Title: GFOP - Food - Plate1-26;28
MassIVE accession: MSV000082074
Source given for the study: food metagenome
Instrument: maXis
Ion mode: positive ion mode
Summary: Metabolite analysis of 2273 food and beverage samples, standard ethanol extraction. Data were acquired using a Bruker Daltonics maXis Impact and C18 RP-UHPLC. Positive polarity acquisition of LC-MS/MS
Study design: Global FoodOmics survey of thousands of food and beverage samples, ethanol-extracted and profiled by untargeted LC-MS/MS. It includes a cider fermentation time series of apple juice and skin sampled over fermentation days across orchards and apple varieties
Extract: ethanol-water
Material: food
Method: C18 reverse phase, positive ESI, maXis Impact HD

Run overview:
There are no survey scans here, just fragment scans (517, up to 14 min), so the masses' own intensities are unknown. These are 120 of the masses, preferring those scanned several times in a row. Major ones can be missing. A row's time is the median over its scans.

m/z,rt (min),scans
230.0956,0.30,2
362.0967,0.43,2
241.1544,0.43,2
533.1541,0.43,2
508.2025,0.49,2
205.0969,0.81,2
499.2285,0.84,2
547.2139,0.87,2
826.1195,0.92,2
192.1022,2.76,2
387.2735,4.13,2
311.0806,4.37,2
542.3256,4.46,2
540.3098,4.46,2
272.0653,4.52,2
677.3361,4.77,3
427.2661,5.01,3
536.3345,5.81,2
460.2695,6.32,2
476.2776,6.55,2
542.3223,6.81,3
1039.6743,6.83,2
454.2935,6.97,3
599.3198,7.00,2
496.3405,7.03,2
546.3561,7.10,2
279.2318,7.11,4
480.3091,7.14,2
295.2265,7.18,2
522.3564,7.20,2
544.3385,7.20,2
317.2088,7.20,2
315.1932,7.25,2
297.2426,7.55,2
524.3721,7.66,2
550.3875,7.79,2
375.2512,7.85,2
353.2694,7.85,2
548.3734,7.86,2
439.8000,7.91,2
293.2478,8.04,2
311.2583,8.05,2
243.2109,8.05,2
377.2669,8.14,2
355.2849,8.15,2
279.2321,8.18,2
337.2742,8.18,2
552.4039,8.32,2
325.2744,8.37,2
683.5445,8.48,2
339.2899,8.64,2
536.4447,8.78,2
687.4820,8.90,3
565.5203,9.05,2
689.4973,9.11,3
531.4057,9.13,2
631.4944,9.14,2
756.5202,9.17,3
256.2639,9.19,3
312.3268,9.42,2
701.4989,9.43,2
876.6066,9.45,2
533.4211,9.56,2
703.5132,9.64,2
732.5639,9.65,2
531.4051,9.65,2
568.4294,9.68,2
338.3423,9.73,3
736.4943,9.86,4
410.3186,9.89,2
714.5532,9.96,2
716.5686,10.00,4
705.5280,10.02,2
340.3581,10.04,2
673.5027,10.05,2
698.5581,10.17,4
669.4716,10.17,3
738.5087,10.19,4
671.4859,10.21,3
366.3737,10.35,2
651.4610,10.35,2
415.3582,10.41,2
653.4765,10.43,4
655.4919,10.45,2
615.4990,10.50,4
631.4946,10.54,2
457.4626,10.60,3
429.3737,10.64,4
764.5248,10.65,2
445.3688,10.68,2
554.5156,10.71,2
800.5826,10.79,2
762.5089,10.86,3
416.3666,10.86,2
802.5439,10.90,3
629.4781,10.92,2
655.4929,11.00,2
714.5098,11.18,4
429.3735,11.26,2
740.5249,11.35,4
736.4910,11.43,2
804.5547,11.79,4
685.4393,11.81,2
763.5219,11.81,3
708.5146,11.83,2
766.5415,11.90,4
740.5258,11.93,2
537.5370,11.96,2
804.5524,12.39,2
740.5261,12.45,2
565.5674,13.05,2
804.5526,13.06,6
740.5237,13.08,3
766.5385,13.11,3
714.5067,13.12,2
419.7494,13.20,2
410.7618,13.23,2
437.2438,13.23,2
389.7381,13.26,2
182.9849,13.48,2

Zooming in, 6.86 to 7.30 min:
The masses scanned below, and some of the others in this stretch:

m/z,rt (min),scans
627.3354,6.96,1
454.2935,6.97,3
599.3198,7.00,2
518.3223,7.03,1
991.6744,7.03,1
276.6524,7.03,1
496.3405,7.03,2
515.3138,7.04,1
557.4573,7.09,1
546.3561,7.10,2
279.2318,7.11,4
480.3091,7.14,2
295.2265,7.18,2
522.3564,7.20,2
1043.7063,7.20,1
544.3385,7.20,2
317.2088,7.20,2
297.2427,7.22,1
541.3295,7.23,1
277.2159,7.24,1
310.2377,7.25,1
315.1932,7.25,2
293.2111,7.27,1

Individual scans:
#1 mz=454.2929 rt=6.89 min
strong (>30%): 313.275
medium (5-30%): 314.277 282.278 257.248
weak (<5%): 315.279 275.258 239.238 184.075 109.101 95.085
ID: Lipid: LPE 16:0 (C21H44NO7P, [M+H]+). Branching and the place of the chain on the backbone are not determined.
Peak assignments: 109.101: C8H13+ | 257.248: C16H33O2+ (C5H12NO5P lost) | 313.275: C19H37O3+ (C2H8NO4P lost)

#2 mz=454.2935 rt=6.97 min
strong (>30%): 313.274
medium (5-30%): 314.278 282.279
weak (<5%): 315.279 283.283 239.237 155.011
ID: LPE 16:0, C21H44NO7P, [M+H]+; lysophosphatidylethanolamine by its class-specific fragments.
Peak assignments: 282.279: C18H36NO+ (C3H9O6P lost) | 313.274: C19H37O3+ (C2H8NO4P lost)

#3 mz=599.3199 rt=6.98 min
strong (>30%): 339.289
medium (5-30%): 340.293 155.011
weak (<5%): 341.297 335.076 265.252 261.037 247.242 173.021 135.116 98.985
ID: Ion C27H52O12P+, likely [M+H]+ of C27H51O12P; structure open. Estimated probability 0.99. Class: Glycerophospholipids.
Peak assignments: 155.011: C3H8O5P+ | 265.252: C18H33O+ | 339.289: C21H39O3+

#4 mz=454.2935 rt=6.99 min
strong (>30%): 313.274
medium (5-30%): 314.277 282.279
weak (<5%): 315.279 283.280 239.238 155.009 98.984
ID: [M+H]+ of LPE 16:0, C21H44NO7P (rule-based lipid annotation).
Peak assignments: 282.279: C18H36NO+ (C3H9O6P lost) | 313.274: C19H37O3+ (C2H8NO4P lost)

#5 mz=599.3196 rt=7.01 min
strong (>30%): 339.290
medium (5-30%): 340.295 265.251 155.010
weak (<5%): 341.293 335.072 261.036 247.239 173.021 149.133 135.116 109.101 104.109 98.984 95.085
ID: Ion C27H52O12P+, likely [M+H]+ of C27H51O12P; structure open. Estimated probability 0.99. Class: Glycerophospholipids.
Peak assignments: 98.984: H4O4P+ | 155.010: C3H8O5P+ | 335.072: C9H20O11P+ | 339.290: C21H39O3+

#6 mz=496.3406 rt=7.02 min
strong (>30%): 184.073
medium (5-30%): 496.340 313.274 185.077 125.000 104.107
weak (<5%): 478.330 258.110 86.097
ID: [M+H]+ of LPC 16:0, C24H50NO7P (rule-based lipid annotation).
Peak assignments: 104.107: C5H14NO+ | 125.000: C2H6O4P+ | 184.073: C5H15NO4P+ | 313.274: C19H37O3+ (C5H14NO4P lost) | 478.330: C24H49NO6P+ (H2O lost) | 496.340: C24H51NO7P+ precursor

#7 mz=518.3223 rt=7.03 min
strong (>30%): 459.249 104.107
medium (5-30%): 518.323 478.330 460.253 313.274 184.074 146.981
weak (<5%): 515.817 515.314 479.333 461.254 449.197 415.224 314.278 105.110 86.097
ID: Comes out with scan 6, and together they fit one molecule, C24H50NO7P, as [M+H]+ there and [M+Na]+ here. C24H50NO7P, [M+Na]+: LPC 16:0 or an isomer (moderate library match). Branching and the place of the chain on the backbone are not determined. (lysophosphatidylcholine).
Peak assignments: 86.097: C5H12N+ | 104.107: C5H14NO+ | 146.981: C2H5NaO4P+ | 313.274: C19H37O3+ | 415.224: C19H37NaO6P+ (C5H13NO lost) | 459.249: C21H41NaO7P+ (C3H9N lost)

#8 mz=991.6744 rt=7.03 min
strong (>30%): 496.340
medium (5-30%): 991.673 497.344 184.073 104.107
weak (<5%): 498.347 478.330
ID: Comes out with scan 6, and the two masses fit one molecule, C24H50NO7P, as [M+H]+ there and [2M+H]+ here. The ion is then C48H101N2O14P2+.
Peak assignments: 104.107: C5H14NO+ | 184.073: C5H15NO4P+ | 991.673: C48H101N2O14P2+ precursor

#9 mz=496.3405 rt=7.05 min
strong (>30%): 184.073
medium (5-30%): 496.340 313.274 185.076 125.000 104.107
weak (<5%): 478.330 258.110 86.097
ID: Lipid: LPC 16:0 (C24H50NO7P, [M+H]+).
Peak assignments: 104.107: C5H14NO+ | 125.000: C2H6O4P+ | 184.073: C5H15NO4P+ | 313.274: C19H37O3+ (C5H14NO4P lost) | 496.340: C24H51NO7P+ precursor

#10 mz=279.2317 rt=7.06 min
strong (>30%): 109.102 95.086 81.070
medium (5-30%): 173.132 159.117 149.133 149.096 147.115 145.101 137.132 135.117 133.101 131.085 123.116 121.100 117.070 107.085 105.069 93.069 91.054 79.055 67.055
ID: Ion formula C18H31O2+; adduct and structure open. Estimated probability 1.00. Class: Fatty Acyls.
Peak assignments: 67.055: C5H7+ | 79.055: C6H7+ | 81.070: C6H9+ (C12H22O2 lost) | 91.054: C7H7+ (C11H24O2 lost) | 93.069: C7H9+ (C11H22O2 lost) | 95.086: C7H11+ (C11H20O2 lost) | 105.069: C8H9+ (C10H22O2 lost) | 107.085: C8H11+ (C10H20O2 lost) | 109.102: C8H13+ (C10H18O2 lost) | 117.070: C9H9+ | 121.100: C9H13+ (C9H18O2 lost) | 123.116: C9H15+ (C9H16O2 lost) | 131.085: C10H11+ | 133.101: C10H13+ (C8H18O2 lost) | 135.117: C10H15+ (C8H16O2 lost) | 137.132: C10H17+ (C8H14O2 lost) | 145.101: C11H13+ | 149.096: C10H13O+ (C8H18O lost)

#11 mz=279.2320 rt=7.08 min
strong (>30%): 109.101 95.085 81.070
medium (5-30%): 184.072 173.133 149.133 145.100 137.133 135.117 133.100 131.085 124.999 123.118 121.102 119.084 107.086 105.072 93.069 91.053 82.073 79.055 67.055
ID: Likely the lipid FA 18:3 (C18H30O2, [M+H]+). Estimated probability 0.81.
Peak assignments: 67.055: C5H7+ | 79.055: C6H7+ | 81.070: C6H9+ (C12H22O2 lost) | 91.053: C7H7+ (C11H24O2 lost) | 93.069: C7H9+ (C11H22O2 lost) | 95.085: C7H11+ (C11H20O2 lost) | 107.086: C8H11+ (C10H20O2 lost) | 109.101: C8H13+ (C10H18O2 lost) | 121.102: C9H13+ (C9H18O2 lost) | 123.118: C9H15+ (C9H16O2 lost) | 131.085: C10H11+ | 133.100: C10H13+ (C8H18O2 lost) | 135.117: C10H15+ (C8H16O2 lost) | 145.100: C11H13+ | 149.133: C11H17+ (C7H14O2 lost)

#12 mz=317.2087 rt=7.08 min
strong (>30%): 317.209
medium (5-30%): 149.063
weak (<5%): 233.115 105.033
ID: Ion formula C18H30NaO3+; adduct and structure open. This ion alone may not settle the call. Estimated probability 0.98.
Peak assignments: 105.033: C7H5O+ | 233.115: C12H18NaO3+ (C6H12 lost) | 317.209: C18H30NaO3+ precursor

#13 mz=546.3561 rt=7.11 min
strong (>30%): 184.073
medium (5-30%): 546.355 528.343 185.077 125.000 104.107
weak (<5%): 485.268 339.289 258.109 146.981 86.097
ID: Likely the lipid LPC 20:3 (C28H52NO7P, [M+H]+). Estimated probability 0.73.
Peak assignments: 104.107: C5H14NO+ | 125.000: C2H6O4P+ | 184.073: C5H15NO4P+ | 528.343: C28H51NO6P+ (H2O lost) | 546.355: C28H53NO7P+ precursor

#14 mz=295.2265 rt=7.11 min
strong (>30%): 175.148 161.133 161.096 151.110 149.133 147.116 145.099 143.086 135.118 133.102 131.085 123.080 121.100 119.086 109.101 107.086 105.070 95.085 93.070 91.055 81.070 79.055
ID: Ion formula C18H31O3+; adduct and structure open. Estimated probability 1.00.
Peak assignments: 79.055: C6H7+ | 81.070: C6H9+ | 91.055: C7H7+ | 93.070: C7H9+ | 95.085: C7H11+ | 105.070: C8H9+ (C10H22O3 lost) | 107.086: C8H11+ (C10H20O3 lost) | 109.101: C8H13+ (C10H18O3 lost) | 119.086: C9H11+ (C9H20O3 lost) | 123.080: C8H11O+ (C10H20O2 lost) | 131.085: C10H11+ | 133.102: C10H13+ (C8H18O3 lost) | 143.086: C11H11+ | 149.133: C11H17+ (C7H14O3 lost) | 161.096: C11H13O+ | 161.133: C12H17+ (C6H14O3 lost) | 175.148: C13H19+ (C5H12O3 lost)

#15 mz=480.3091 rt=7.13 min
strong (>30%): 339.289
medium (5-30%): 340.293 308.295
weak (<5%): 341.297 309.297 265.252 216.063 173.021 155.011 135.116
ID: lysophosphatidylethanolamine; LPE 18:1; C23H46NO7P; [M+H]+.
Peak assignments: 308.295: C20H38NO+ (C3H9O6P lost) | 339.289: C21H39O3+ (C2H8NO4P lost)

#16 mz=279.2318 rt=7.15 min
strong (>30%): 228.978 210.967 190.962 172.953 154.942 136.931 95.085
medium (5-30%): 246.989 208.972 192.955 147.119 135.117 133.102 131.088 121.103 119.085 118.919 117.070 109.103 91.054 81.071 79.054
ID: Tentative composition C18H31O2+. May be an in-source fragment. Much of the strong signal is not assigned to this ion.

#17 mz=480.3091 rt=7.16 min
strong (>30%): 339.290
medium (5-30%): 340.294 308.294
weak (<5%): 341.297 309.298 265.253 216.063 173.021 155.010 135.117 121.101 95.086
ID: Lipid: LPE 18:1 (C23H46NO7P, [M+H]+).
Peak assignments: 155.010: C3H8O5P+ | 308.294: C20H38NO+ (C3H9O6P lost) | 339.290: C21H39O3+ (C2H8NO4P lost)

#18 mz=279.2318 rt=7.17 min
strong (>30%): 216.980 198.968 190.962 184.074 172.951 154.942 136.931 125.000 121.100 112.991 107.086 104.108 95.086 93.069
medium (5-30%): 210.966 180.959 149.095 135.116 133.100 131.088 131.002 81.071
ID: Small ions: 135.116 C10H15+, 107.086 C8H11+, 95.086 C7H11+.

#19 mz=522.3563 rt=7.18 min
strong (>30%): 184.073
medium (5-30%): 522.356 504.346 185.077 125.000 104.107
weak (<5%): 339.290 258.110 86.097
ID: Level 3: LPC 18:1 | C26H52NO7P | [M+H]+.
Peak assignments: 104.107: C5H14NO+ | 125.000: C2H6O4P+ | 184.073: C5H15NO4P+ | 339.290: C21H39O3+ (C5H14NO4P lost) | 504.346: C26H51NO6P+ (H2O lost) | 522.356: C26H53NO7P+ precursor

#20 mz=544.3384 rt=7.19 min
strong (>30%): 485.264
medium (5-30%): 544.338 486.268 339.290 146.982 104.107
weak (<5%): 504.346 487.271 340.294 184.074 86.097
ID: Appears at about the same time as scan 19, and together they fit one molecule, C26H52NO7P, as [M+H]+ there and [M+Na]+ here. So this ion is probably C26H52NNaO7P+.
Peak assignments: 104.107: C5H14NO+ | 146.982: C2H5NaO4P+ | 339.290: C21H39O3+ | 485.264: C23H43NaO7P+ (C3H9N lost) | 544.338: C26H52NNaO7P+ precursor

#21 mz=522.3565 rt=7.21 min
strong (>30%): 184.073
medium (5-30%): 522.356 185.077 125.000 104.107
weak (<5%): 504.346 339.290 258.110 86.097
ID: Fragments are those of a lysophosphatidylcholine. Mass fits LPC 18:1, C26H52NO7P, as [M+H]+. The chain is known only by its carbons and double bonds.
Peak assignments: 104.107: C5H14NO+ | 125.000: C2H6O4P+ | 184.073: C5H15NO4P+ | 339.290: C21H39O3+ (C5H14NO4P lost) | 504.346: C26H51NO6P+ (H2O lost) | 522.356: C26H53NO7P+ precursor

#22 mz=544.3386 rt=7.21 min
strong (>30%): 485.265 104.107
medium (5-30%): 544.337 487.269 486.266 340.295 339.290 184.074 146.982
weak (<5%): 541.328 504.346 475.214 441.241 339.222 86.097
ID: Elutes with scan 19, and together they fit one molecule, C26H52NO7P, as [M+H]+ there and [M+Na]+ here. So this ion is probably C26H52NNaO7P+.
Peak assignments: 104.107: C5H14NO+ | 146.982: C2H5NaO4P+ | 339.290: C21H39O3+ | 485.265: C23H43NaO7P+ (C3H9N lost) | 544.337: C26H52NNaO7P+ precursor

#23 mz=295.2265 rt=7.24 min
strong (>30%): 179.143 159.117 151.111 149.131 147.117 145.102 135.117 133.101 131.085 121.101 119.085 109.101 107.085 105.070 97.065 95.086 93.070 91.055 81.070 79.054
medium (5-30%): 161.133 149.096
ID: Ion C18H31O3+, likely [M+H]+ of C18H30O3; structure open. Estimated probability 0.79.
Peak assignments: 79.054: C6H7+ | 81.070: C6H9+ | 91.055: C7H7+ | 93.070: C7H9+ | 95.086: C7H11+ | 97.065: C6H9O+ (C12H22O2 lost) | 105.070: C8H9+ (C10H22O3 lost) | 107.085: C8H11+ (C10H20O3 lost) | 109.101: C8H13+ (C10H18O3 lost) | 119.085: C9H11+ (C9H20O3 lost) | 121.101: C9H13+ (C9H18O3 lost) | 131.085: C10H11+ | 133.101: C10H13+ (C8H18O3 lost) | 135.117: C10H15+ (C8H16O3 lost) | 145.102: C11H13+ | 147.117: C11H15+ (C7H16O3 lost) | 149.096: C10H13O+ (C8H18O2 lost) | 151.111: C10H15O+ (C8H16O2 lost) | 159.117: C12H15+ | 161.133: C12H17+ (C6H14O3 lost) | 179.143: C12H19O+ (C6H12O2 lost)

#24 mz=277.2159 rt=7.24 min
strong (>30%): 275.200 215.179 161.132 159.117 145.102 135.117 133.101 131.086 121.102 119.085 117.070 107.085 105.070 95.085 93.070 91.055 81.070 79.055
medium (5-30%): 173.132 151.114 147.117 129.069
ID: Comes out with scan 23, and together they fit one molecule, C18H30O3, as [M+H]+ there and [M+H-H2O]+ here. The ion is then C18H29O2+.
Peak assignments: 79.055: C6H7+ (C12H22O2 lost) | 81.070: C6H9+ (C12H20O2 lost) | 91.055: C7H7+ (C11H22O2 lost) | 93.070: C7H9+ (C11H20O2 lost) | 95.085: C7H11+ (C11H18O2 lost) | 105.070: C8H9+ (C10H20O2 lost) | 107.085: C8H11+ (C10H18O2 lost) | 117.070: C9H9+ (C9H20O2 lost) | 119.085: C9H11+ (C9H18O2 lost) | 121.102: C9H13+ (C9H16O2 lost) | 129.069: C10H9+ | 131.086: C10H11+ (C8H18O2 lost) | 133.101: C10H13+ (C8H16O2 lost) | 135.117: C10H15+ (C8H14O2 lost) | 147.117: C11H15+ (C7H14O2 lost) | 159.117: C12H15+ (C6H14O2 lost) | 161.132: C12H17+ (C6H12O2 lost) | 173.132: C13H17+ (C5H12O2 lost) | 215.179: C16H23+ (C2H6O2 lost)

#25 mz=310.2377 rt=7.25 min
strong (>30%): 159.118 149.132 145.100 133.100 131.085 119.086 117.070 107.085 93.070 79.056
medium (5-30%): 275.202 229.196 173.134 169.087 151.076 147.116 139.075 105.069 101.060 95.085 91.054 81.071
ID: Tentative composition C18H32NO3+. Estimated probability 0.87.
Peak assignments: 91.054: C7H7+ | 93.070: C7H9+ | 95.085: C7H11+ | 101.060: C5H9O2+ | 105.069: C8H9+ | 107.085: C8H11+ | 117.070: C9H9+ | 119.086: C9H11+ (C9H21NO3 lost) | 131.085: C10H11+ | 133.100: C10H13+ (C8H19NO3 lost) | 139.075: C8H11O2+ (C10H21NO lost) | 145.100: C11H13+ | 147.116: C11H15+ (C7H17NO3 lost) | 149.132: C11H17+ (C7H15NO3 lost) | 151.076: C9H11O2+ (C9H21NO lost) | 159.118: C12H15+ | 229.196: C17H25+

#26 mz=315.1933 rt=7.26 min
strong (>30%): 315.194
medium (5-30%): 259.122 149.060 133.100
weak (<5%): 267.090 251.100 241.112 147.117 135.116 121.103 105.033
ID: Ion C18H28NaO3+, likely [M+Na]+ of C18H28O3; structure open. Estimated probability 0.82. Class: Fatty Acyls. This ion alone may not settle the call.
Peak assignments: 105.033: C7H5O+ | 147.117: C11H15+ (C7H13NaO3 lost) | 149.060: C9H9O2+ (C9H19NaO lost) | 315.194: C18H28NaO3+ precursor

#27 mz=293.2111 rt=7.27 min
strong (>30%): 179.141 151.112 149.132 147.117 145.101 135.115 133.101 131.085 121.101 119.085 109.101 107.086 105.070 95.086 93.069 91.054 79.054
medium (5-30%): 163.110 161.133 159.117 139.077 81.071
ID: Elutes with scan 26, and the two masses fit one molecule, C18H28O3, as [M+Na]+ there and [M+H]+ here. The ion is then C18H29O3+.
Peak assignments: 79.054: C6H7+ | 81.071: C6H9+ | 91.054: C7H7+ | 93.069: C7H9+ | 95.086: C7H11+ (C11H18O3 lost) | 105.070: C8H9+ (C10H20O3 lost) | 107.086: C8H11+ (C10H18O3 lost) | 109.101: C8H13+ (C10H16O3 lost) | 119.085: C9H11+ (C9H18O3 lost) | 121.101: C9H13+ (C9H16O3 lost) | 131.085: C10H11+ (C8H18O3 lost) | 133.101: C10H13+ (C8H16O3 lost) | 145.101: C11H13+ (C7H16O3 lost) | 147.117: C11H15+ (C7H14O3 lost) | 149.132: C11H17+ (C7H12O3 lost) | 151.112: C10H15O+ (C8H14O2 lost) | 159.117: C12H15+ (C6H14O3 lost)

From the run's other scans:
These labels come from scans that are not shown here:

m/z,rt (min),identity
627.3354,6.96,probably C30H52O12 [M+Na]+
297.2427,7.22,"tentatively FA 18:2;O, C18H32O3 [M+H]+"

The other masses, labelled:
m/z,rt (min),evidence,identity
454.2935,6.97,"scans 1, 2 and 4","LPE 16:0, C21H44NO7P [M+H]+"
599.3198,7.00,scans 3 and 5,probably C27H51O12P [M+H]+
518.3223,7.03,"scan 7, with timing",probably [M+Na]+ of the molecule that gives 496.3405 (LPC 16:0)
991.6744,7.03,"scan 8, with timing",probably [2M+H]+ of the molecule that gives 496.3405 (LPC 16:0)
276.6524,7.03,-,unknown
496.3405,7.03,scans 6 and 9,"LPC 16:0, C24H50NO7P [M+H]+"
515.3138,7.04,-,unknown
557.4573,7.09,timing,probably [2M+H]+ of the molecule that gives 279.2318 (likely FA 18:3)
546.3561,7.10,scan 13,"likely LPC 20:3, C28H52NO7P [M+H]+"
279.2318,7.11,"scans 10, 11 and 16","likely FA 18:3, C18H30O2 [M+H]+"
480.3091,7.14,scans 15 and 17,"LPE 18:1, C23H46NO7P [M+H]+"
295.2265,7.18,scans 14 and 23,probably C18H30O3 [M+H]+
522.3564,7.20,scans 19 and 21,"LPC 18:1, C26H52NO7P [M+H]+"
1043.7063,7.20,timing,probably [2M+H]+ of the molecule that gives 522.3564 (LPC 18:1)
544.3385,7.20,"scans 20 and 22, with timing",probably [M+Na]+ of the molecule that gives 522.3564 (LPC 18:1)
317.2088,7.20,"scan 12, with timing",probably [M+Na]+ of the molecule that gives 295.2265 (C18H30O3)
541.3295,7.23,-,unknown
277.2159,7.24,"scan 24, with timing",probably [M+H-H2O]+ of the molecule that gives 295.2265 (C18H30O3)
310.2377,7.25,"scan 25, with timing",probably [M+NH4]+ of the molecule that gives 293.2111 (C18H28O3)
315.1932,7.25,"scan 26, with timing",probably [M+Na]+ of the molecule that gives 293.2111 (C18H28O3)
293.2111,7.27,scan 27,probably C18H28O3 [M+H]+

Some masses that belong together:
- At 7.03 min, 3 masses probably come from one molecule, LPC 16:0 (C24H50NO7P): 496.3405 [M+H]+, 518.3223 [M+Na]+ and 991.6744 [2M+H]+.
- At 7.11 min, 2 masses probably come from one molecule, likely FA 18:3 (C18H30O2): 279.2318 [M+H]+ and 557.4573 [2M+H]+.
- At 7.18 min, 3 masses probably come from one molecule, C18H30O3: 295.2265 [M+H]+, 317.2088 [M+Na]+ and 277.2159 [M+H-H2O]+.
- At 7.20 min, 3 masses probably come from one molecule, LPC 18:1 (C26H52NO7P): 522.3564 [M+H]+, 544.3385 [M+Na]+ and 1043.7063 [2M+H]+.
- At 7.27 min, 3 masses probably come from one molecule, C18H28O3: 293.2111 [M+H]+, 315.1932 [M+Na]+ and 310.2377 [M+NH4]+.